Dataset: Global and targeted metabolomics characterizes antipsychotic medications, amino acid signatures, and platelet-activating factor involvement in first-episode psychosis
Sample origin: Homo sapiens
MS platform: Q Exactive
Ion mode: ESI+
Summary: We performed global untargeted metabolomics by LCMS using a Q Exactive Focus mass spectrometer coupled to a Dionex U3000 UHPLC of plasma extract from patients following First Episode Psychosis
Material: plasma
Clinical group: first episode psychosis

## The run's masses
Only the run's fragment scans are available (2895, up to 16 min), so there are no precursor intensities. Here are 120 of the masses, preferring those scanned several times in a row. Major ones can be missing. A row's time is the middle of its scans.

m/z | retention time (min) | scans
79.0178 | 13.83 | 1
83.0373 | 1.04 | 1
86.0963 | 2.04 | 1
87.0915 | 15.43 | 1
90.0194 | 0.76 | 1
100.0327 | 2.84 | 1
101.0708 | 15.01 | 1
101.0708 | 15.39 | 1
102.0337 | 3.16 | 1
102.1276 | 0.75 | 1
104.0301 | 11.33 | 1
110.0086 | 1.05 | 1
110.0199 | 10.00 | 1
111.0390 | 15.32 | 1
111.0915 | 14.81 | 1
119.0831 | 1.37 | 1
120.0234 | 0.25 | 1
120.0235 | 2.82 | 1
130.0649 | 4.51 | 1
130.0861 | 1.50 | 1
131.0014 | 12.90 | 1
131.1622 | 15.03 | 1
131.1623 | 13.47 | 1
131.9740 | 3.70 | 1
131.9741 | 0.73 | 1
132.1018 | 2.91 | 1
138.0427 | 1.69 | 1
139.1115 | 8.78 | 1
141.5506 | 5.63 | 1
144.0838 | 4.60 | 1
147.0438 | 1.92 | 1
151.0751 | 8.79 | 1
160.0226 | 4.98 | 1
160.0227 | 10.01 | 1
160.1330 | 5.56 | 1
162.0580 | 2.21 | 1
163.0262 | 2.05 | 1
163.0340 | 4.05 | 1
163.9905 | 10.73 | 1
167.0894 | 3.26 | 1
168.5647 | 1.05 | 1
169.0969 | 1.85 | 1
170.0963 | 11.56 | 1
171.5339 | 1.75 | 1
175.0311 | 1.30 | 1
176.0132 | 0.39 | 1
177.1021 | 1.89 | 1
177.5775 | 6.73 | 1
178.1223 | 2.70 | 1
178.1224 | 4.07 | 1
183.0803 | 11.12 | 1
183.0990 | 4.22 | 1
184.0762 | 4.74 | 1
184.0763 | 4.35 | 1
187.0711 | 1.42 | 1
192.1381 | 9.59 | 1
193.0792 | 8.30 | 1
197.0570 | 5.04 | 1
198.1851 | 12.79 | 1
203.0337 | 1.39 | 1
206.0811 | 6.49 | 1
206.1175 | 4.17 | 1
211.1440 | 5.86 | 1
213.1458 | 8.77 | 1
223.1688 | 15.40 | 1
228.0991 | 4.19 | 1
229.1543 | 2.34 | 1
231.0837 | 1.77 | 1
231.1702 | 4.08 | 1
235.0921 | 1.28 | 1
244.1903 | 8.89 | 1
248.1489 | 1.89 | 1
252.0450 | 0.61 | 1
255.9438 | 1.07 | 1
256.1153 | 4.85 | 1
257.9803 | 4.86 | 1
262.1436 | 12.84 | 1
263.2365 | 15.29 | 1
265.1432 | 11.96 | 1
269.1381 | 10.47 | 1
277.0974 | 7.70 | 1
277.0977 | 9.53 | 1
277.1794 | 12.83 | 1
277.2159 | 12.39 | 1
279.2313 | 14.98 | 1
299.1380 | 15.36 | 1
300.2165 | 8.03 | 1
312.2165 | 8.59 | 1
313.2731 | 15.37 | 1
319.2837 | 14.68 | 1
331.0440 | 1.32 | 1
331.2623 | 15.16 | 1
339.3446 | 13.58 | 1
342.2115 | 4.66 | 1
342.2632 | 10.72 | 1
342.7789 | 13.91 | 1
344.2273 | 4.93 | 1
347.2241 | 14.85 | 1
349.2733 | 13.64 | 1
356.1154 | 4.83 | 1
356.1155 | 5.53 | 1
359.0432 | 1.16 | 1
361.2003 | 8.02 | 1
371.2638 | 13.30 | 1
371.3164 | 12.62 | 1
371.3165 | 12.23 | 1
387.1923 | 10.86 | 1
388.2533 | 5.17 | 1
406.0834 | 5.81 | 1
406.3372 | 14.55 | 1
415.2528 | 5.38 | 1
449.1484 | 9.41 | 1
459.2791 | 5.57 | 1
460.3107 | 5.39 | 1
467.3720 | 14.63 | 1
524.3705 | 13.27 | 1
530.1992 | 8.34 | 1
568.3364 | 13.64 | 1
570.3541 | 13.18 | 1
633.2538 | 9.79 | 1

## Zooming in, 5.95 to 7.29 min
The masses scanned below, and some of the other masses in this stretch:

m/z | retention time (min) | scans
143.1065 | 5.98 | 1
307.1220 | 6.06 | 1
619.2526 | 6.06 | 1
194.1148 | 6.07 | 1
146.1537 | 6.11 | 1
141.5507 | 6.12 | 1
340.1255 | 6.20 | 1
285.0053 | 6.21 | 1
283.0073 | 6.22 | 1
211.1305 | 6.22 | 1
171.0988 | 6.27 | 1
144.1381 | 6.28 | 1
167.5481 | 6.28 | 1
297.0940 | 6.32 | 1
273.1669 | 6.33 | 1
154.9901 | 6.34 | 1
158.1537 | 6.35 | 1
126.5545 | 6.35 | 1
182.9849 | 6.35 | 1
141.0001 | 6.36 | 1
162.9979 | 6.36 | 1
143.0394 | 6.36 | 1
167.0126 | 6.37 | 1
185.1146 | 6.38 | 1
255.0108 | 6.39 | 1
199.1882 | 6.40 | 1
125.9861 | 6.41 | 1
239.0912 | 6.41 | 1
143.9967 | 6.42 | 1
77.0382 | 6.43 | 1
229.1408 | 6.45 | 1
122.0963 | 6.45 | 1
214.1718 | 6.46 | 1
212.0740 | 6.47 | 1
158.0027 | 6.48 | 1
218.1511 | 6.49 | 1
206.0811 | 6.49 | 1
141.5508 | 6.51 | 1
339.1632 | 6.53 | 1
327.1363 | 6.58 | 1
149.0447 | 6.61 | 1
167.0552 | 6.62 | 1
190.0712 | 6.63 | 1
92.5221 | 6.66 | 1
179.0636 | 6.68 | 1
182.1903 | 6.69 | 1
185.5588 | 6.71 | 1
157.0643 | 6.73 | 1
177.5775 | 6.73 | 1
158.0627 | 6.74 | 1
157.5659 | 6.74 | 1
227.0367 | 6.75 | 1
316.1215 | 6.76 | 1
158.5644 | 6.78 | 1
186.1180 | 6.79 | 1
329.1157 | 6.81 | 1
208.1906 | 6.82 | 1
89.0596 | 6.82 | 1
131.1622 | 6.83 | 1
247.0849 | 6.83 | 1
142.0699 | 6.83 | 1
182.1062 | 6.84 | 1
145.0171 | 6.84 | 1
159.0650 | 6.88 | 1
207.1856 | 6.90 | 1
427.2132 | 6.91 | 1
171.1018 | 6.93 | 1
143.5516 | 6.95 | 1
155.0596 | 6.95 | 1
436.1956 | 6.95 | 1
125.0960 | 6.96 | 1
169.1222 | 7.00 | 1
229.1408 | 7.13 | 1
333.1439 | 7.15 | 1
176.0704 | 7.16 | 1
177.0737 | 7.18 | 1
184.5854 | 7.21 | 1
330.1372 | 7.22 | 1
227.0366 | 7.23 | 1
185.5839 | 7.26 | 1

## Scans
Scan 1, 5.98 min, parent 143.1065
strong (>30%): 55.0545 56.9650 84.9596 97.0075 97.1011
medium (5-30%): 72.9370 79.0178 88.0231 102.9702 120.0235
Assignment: Likely formula C8H14O2 ([M+H]+, ion C8H15O2+). Much of the strong signal is not assigned to this ion.

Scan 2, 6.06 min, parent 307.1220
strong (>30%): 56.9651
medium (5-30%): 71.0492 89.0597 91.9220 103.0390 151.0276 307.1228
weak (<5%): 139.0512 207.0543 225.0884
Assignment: By mass alone: 103.0390 C4H7O3+, 89.0597 C4H9O2+, 71.0492 C4H7O+.

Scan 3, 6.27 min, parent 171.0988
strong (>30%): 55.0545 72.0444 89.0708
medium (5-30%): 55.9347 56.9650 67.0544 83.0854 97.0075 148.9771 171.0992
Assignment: No annotation.

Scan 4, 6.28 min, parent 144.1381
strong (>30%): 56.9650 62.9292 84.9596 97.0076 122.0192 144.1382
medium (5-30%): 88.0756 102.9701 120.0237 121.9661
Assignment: Composition C8H18NO+; not identified further. This scan alone may not settle the call. Much of the strong signal is not assigned to this ion.

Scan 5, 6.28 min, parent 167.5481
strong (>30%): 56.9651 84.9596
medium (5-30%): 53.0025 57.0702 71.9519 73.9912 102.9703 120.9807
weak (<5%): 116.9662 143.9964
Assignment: Reads as inorganic or metal-containing ion.

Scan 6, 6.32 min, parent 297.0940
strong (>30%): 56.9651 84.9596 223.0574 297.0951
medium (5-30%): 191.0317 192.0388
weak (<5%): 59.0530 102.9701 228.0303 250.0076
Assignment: Best ion formula, uncertain: C12H18NaO7+.
Fragment ions: 191.0317 C8H8NaO4+ (loss of C4H10O3); 223.0574 C9H12NaO5+ (loss of C3H6O2); 297.0951 C12H18NaO7+ (precursor)

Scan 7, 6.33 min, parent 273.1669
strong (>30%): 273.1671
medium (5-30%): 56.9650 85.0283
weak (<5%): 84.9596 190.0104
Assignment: Composition C12H26NaO5+; not identified further. Another ion of the same compound would help confirm this.

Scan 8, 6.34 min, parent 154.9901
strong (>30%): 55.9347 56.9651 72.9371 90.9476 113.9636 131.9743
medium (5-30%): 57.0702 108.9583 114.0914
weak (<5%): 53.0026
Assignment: Reads as inorganic or metal-containing ion.

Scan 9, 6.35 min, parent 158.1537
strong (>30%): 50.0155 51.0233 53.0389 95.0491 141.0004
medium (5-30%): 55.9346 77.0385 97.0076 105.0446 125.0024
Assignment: Best ion formula, uncertain: C9H20NO+. This spectrum alone may not be enough to confirm it. Much of the strong signal is not assigned to this ion.

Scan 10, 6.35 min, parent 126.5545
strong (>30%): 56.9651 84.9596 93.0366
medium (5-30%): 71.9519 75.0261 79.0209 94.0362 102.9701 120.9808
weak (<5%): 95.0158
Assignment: Reads as inorganic or metal-containing ion.

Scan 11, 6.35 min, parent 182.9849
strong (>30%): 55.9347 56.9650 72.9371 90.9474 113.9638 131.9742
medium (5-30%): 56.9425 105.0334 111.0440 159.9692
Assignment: Reads as inorganic or metal-containing ion.

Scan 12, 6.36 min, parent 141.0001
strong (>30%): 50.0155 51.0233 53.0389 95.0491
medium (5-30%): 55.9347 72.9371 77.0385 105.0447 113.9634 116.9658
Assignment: Composition C6H5O2S+; not identified further. Possibly formed in the source. Much of the strong signal is not assigned to this ion.

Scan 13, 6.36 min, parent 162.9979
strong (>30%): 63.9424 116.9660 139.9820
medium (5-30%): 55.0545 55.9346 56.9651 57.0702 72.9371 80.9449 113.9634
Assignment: Reads as inorganic or metal-containing ion.

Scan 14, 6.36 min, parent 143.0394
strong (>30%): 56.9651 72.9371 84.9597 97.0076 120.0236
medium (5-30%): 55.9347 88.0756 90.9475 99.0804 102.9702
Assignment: No annotation.

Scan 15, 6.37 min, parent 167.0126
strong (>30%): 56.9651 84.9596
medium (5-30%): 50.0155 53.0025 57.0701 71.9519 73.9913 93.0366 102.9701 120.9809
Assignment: Reads as inorganic or metal-containing ion.

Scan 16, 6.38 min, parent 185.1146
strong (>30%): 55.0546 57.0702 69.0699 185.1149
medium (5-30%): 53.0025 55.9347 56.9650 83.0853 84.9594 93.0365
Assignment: Best ion formula, uncertain: C8H18NaO3+. This scan alone may not settle the call.
Fragment ions: 55.0546 C4H7+; 57.0702 C4H9+ (loss of C4H9NaO3); 69.0699 C5H9+; 83.0853 C6H11+; 185.1149 C8H18NaO3+ (precursor)

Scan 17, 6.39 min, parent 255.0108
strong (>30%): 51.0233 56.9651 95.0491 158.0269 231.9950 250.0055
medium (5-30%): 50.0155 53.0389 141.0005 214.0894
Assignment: By mass alone: 53.0389 C4H5+, 51.0233 C4H3+.

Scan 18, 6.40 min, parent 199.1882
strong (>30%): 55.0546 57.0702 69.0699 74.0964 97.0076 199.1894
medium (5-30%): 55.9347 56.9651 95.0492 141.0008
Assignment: By mass alone: 74.0964 C4H12N+.

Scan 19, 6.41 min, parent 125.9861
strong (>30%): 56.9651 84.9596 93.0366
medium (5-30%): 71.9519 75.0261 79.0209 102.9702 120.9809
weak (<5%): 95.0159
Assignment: Reads as inorganic or metal-containing ion.

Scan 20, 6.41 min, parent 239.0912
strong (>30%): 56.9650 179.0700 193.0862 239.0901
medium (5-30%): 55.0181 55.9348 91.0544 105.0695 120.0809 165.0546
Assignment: Precursor loses CH2O2 to 193.0862, C2H4O2 to 179.0700. By mass alone: 120.0809 C8H10N+, 105.0695 C8H9+, 91.0544 C7H7+, 55.0181 C3H3O+. Often a marker: 91.0544 (benzyl or tropylium); isomers are possible.

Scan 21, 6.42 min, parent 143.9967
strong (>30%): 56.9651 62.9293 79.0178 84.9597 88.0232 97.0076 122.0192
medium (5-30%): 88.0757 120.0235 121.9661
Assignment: Reads as inorganic or metal-containing ion. This scan alone may not settle the call.

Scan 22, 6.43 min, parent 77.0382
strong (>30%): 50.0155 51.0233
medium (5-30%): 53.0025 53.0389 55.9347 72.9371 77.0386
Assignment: Best ion formula, uncertain: C6H5+.
Fragment ions: 50.0155 C4H2+•; 51.0233 C4H3+ (loss of C2H2); 77.0386 C6H5+ (precursor)

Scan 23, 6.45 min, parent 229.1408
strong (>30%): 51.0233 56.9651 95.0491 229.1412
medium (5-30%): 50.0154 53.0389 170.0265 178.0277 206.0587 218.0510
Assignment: Not annotated.

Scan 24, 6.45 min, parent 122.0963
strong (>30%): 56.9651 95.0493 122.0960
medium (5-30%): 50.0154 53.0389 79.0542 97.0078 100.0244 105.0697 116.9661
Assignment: Composition C8H12N+; not identified further. This scan alone may not settle the call. Much of the strong signal is not assigned to this ion.

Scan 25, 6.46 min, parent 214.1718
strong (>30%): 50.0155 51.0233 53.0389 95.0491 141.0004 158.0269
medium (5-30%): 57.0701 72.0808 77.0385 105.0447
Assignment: Unknown.

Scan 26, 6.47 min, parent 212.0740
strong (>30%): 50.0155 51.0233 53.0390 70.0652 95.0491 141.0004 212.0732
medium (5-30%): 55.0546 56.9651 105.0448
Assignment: Best ion formula, uncertain: C10H14NO2S+.
Fragment ions: 50.0155 C4H2+•; 51.0233 C4H3+ (loss of C6H11NO2S); 53.0390 C4H5+ (loss of C6H9NO2S); 55.0546 C4H7+ (loss of C6H7NO2S); 70.0652 C4H8N+ (loss of C6H6O2S); 95.0491 C6H7O+ (loss of C4H7NOS); 141.0004 C6H5O2S+ (loss of C4H9N); 212.0732 C10H14NO2S+ (precursor)
Candidates for C10H13NO2S [M+H]+, with the chance of each: 0.44 1-(benzenesulfonyl)pyrrolidine, O=S(=O)(c1ccccc1)N1CCCC1; 0.56 other

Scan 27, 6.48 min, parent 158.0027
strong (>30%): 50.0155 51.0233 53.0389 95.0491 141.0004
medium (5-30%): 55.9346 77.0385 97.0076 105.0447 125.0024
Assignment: Not annotated.

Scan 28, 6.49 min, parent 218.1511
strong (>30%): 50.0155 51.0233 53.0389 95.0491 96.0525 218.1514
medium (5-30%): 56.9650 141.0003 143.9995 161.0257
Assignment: By mass alone: 95.0491 C6H7O+, 53.0389 C4H5+, 51.0233 C4H3+.

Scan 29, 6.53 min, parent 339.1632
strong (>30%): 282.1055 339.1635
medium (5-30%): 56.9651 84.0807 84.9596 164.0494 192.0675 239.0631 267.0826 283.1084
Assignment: Likely formula C19H22N4S ([M+H]+, ion C19H23N4S+). Class: Benzodiazepines.
Fragment ions: 84.0807 C5H10N+; 192.0675 C13H8N2+•; 239.0631 C14H11N2S+ (loss of C5H12N2); 267.0826 C15H13N3S+•; 282.1055 C16H16N3S+ (loss of C3H7N); 339.1635 C19H23N4S+ (precursor)
Candidates for C19H22N4S [M+H]+, with the chance of each: 0.09 CSc1ccc2c(c1)N=C(N1CCN(C)CC1)c1ccccc1N2; 0.08 CSc1ccc2c(c1)C(N1CCN(C)CC1)=Nc1ccccc1N2 (in silico); 0.83 other

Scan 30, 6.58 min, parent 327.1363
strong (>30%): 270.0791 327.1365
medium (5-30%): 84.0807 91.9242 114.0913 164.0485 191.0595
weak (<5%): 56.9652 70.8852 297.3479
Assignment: [M+H]+ of C18H19ClN4; best candidate, uncertain: Clozapine, CN1CCN(C2=Nc3cc(Cl)ccc3Nc3ccccc32)CC1. Class: Benzodiazepines.
Fragment ions: 84.0807 C5H10N+; 191.0595 C13H7N2+ (loss of C5H13ClN2); 270.0791 C15H13ClN3+ (loss of C3H7N); 327.1365 C18H20ClN4+ (precursor)
Candidates for C18H19ClN4 [M+H]+, with the chance of each: 0.62 Clozapine, CN1CCN(C2=Nc3cc(Cl)ccc3Nc3ccccc32)CC1; 0.04 CN1CCN(C2=Nc3ccccc3Nc3ccc(Cl)cc32)CC1; 0.34 other

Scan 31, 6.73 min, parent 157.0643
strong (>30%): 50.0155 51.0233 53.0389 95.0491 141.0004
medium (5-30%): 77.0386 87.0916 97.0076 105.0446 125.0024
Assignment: Tentative formulas, best first: C11H9O+, score 0.95. If C11H9O+: fragment formulas: 77.0386 C6H5+, 53.0389 C4H5+, 51.0233 C4H3+.

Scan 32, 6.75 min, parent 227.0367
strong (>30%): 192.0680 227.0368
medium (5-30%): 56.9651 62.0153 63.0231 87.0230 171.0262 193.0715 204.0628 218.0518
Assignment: Precursor ion composition C13H8ClN2+; no structure assigned.
Fragment ions: 63.0231 C5H3+ (loss of C8H5ClN2); 192.0680 C13H8N2+•; 227.0368 C13H8ClN2+ (precursor)

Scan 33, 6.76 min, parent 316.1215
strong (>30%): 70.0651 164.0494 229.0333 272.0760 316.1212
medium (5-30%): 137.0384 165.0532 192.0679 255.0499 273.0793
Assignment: By mass alone: 70.0651 C4H8N+. Often a marker: 70.0651 (proline immonium); isomers are possible.

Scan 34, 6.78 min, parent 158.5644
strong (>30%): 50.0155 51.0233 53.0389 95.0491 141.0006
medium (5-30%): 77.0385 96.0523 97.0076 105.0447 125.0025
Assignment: No annotation.

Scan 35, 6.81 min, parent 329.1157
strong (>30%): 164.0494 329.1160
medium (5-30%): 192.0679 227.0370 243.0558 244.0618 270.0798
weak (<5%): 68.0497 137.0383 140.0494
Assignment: Likely formula C17H17ClN4O ([M+H]+, ion C17H18ClN4O+).
Fragment ions: 68.0497 C4H6N+; 140.0494 C10H6N+ (loss of C7H12ClN3O); 192.0679 C13H8N2+•; 227.0370 C13H8ClN2+ (loss of C4H10N2O); 243.0558 C13H10ClN3+•; 270.0798 C15H13ClN3+ (loss of C2H5NO); 329.1160 C17H18ClN4O+ (precursor)

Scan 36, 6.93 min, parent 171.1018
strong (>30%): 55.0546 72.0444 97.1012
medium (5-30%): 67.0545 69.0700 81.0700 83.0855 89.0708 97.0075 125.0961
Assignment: Composition C9H15O3+; not identified further.
Fragment ions: 55.0546 C4H7+ (loss of C5H8O3); 67.0545 C5H7+ (loss of C4H8O3); 69.0700 C5H9+ (loss of C4H6O3); 81.0700 C6H9+ (loss of C3H6O3); 83.0855 C6H11+ (loss of C3H4O3); 97.1012 C7H13+ (loss of C2H2O3); 125.0961 C8H13O+ (loss of CH2O2)

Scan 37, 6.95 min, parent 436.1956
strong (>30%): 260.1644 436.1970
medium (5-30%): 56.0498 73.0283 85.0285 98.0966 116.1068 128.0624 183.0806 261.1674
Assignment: [M+H]+ of C22H29NO8; a weak lead is Propranolol glucuronide, CC(C)NCC(COc1cccc2ccccc12)OC1OC(C(=O)O)C(O)C(O)C1O or something close to it.
Fragment ions: 56.0498 C3H6N+; 73.0283 C3H5O2+; 85.0285 C4H5O2+; 98.0966 C6H12N+; 116.1068 C6H14NO+; 128.0624 C10H8+•; 183.0806 C13H11O+; 260.1644 C16H22NO2+ (loss of C6H8O6); 436.1970 C22H30NO8+ (precursor)

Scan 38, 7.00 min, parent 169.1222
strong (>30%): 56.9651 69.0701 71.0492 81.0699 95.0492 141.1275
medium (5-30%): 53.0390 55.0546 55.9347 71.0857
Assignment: Composition C10H17O2+; not identified further.
Fragment ions: 53.0390 C4H5+ (loss of C6H12O2); 55.0546 C4H7+ (loss of C6H10O2); 69.0701 C5H9+ (loss of C5H8O2); 71.0492 C4H7O+ (loss of C6H10O); 71.0857 C5H11+ (loss of C5H6O2); 81.0699 C6H9+ (loss of C4H8O2); 95.0492 C6H7O+ (loss of C4H10O); 141.1275 C9H17O+ (loss of CO)

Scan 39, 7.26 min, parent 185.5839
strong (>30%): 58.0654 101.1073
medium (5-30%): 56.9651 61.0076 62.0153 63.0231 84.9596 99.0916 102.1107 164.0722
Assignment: Not annotated.

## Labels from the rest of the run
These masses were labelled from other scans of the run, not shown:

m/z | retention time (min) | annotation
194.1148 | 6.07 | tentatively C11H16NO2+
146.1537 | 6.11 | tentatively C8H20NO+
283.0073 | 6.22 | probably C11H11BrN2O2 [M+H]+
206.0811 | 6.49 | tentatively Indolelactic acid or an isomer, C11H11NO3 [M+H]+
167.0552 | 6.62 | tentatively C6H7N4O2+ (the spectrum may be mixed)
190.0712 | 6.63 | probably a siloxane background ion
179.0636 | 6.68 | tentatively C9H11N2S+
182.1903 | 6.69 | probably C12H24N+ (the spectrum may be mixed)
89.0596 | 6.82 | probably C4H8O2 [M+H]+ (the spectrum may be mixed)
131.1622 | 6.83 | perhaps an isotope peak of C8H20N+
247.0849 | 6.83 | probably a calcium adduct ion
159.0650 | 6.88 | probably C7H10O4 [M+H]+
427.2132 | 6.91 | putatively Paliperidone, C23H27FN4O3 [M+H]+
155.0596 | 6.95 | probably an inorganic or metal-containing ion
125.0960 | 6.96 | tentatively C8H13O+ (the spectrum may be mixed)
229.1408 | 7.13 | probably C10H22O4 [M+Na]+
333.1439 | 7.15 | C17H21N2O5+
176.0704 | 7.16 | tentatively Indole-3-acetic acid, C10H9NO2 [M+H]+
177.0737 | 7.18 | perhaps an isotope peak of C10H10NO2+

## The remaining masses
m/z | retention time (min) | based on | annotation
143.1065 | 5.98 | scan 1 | probably C8H14O2 [M+H]+ (the spectrum may be mixed)
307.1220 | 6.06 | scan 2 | unlabelled
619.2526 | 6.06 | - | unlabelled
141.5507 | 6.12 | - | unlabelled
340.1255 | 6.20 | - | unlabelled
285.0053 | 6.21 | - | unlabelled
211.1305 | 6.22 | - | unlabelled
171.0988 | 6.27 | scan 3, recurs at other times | unlabelled (perhaps background, or a peak's tail)
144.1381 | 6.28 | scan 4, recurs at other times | probably C8H18NO+ (the spectrum may be mixed) (perhaps background, or a peak's tail)
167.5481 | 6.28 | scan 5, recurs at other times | probably an inorganic or metal-containing ion (perhaps background, or a peak's tail)
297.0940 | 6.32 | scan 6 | tentatively C12H18NaO7+
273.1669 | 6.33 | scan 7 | probably C12H26NaO5+
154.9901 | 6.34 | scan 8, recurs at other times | probably an inorganic or metal-containing ion (perhaps background, or a peak's tail)
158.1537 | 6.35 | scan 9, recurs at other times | tentatively C9H20NO+ (the spectrum may be mixed) (perhaps background, or a peak's tail)
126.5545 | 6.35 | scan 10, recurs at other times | probably an inorganic or metal-containing ion (perhaps background, or a peak's tail)
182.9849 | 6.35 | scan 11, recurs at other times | probably an inorganic or metal-containing ion (perhaps background, or a peak's tail)
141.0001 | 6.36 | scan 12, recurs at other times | probably C6H5O2S+ (the spectrum may be mixed) (perhaps background, or a peak's tail)
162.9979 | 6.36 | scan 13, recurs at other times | probably an inorganic or metal-containing ion (perhaps background, or a peak's tail)
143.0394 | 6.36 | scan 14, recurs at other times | unlabelled (perhaps background, or a peak's tail)
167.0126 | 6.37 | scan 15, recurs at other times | probably an inorganic or metal-containing ion (perhaps background, or a peak's tail)
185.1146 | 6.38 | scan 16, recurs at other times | tentatively C8H18NaO3+ (perhaps background, or a peak's tail)
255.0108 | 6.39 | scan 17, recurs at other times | unlabelled (perhaps background, or a peak's tail)
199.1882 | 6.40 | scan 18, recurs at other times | unlabelled (perhaps background, or a peak's tail)
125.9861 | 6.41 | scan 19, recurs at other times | probably an inorganic or metal-containing ion (perhaps background, or a peak's tail)
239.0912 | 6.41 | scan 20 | unlabelled
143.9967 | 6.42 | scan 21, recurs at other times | probably an inorganic or metal-containing ion (perhaps background, or a peak's tail)
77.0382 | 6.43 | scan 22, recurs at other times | tentatively C6H5+ (perhaps background, or a peak's tail)
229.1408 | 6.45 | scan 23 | unlabelled
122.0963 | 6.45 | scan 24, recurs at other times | probably C8H12N+ (the spectrum may be mixed) (perhaps background, or a peak's tail)
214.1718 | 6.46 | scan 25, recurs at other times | unlabelled (perhaps background, or a peak's tail)
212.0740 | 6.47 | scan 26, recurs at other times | tentatively C10H14NO2S+ (perhaps background, or a peak's tail)
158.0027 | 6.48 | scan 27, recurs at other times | unlabelled (perhaps background, or a peak's tail)
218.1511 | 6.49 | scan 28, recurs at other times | unlabelled (perhaps background, or a peak's tail)
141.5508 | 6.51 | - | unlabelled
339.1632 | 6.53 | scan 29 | probably C19H22N4S [M+H]+
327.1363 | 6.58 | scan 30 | tentatively Clozapine, C18H19ClN4 [M+H]+
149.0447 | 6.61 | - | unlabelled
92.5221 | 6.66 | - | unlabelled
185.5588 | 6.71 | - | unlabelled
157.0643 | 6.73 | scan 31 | unlabelled
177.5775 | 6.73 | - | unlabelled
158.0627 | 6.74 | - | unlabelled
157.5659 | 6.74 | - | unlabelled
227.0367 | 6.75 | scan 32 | C13H8ClN2+
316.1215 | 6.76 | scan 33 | unlabelled
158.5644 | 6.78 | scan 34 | unlabelled
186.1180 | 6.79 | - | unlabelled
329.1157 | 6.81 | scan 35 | probably C17H17ClN4O [M+H]+
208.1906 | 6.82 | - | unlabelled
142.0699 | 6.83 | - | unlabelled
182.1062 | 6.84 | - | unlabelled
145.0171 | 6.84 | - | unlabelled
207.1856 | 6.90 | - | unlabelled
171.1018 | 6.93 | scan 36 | C9H15O3+
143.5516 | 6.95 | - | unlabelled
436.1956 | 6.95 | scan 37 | tentatively Propranolol glucuronide or an isomer, C22H29NO8 [M+H]+
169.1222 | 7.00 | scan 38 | C10H17O2+
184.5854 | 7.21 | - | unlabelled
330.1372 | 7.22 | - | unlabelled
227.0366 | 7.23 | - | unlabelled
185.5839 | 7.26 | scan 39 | unlabelled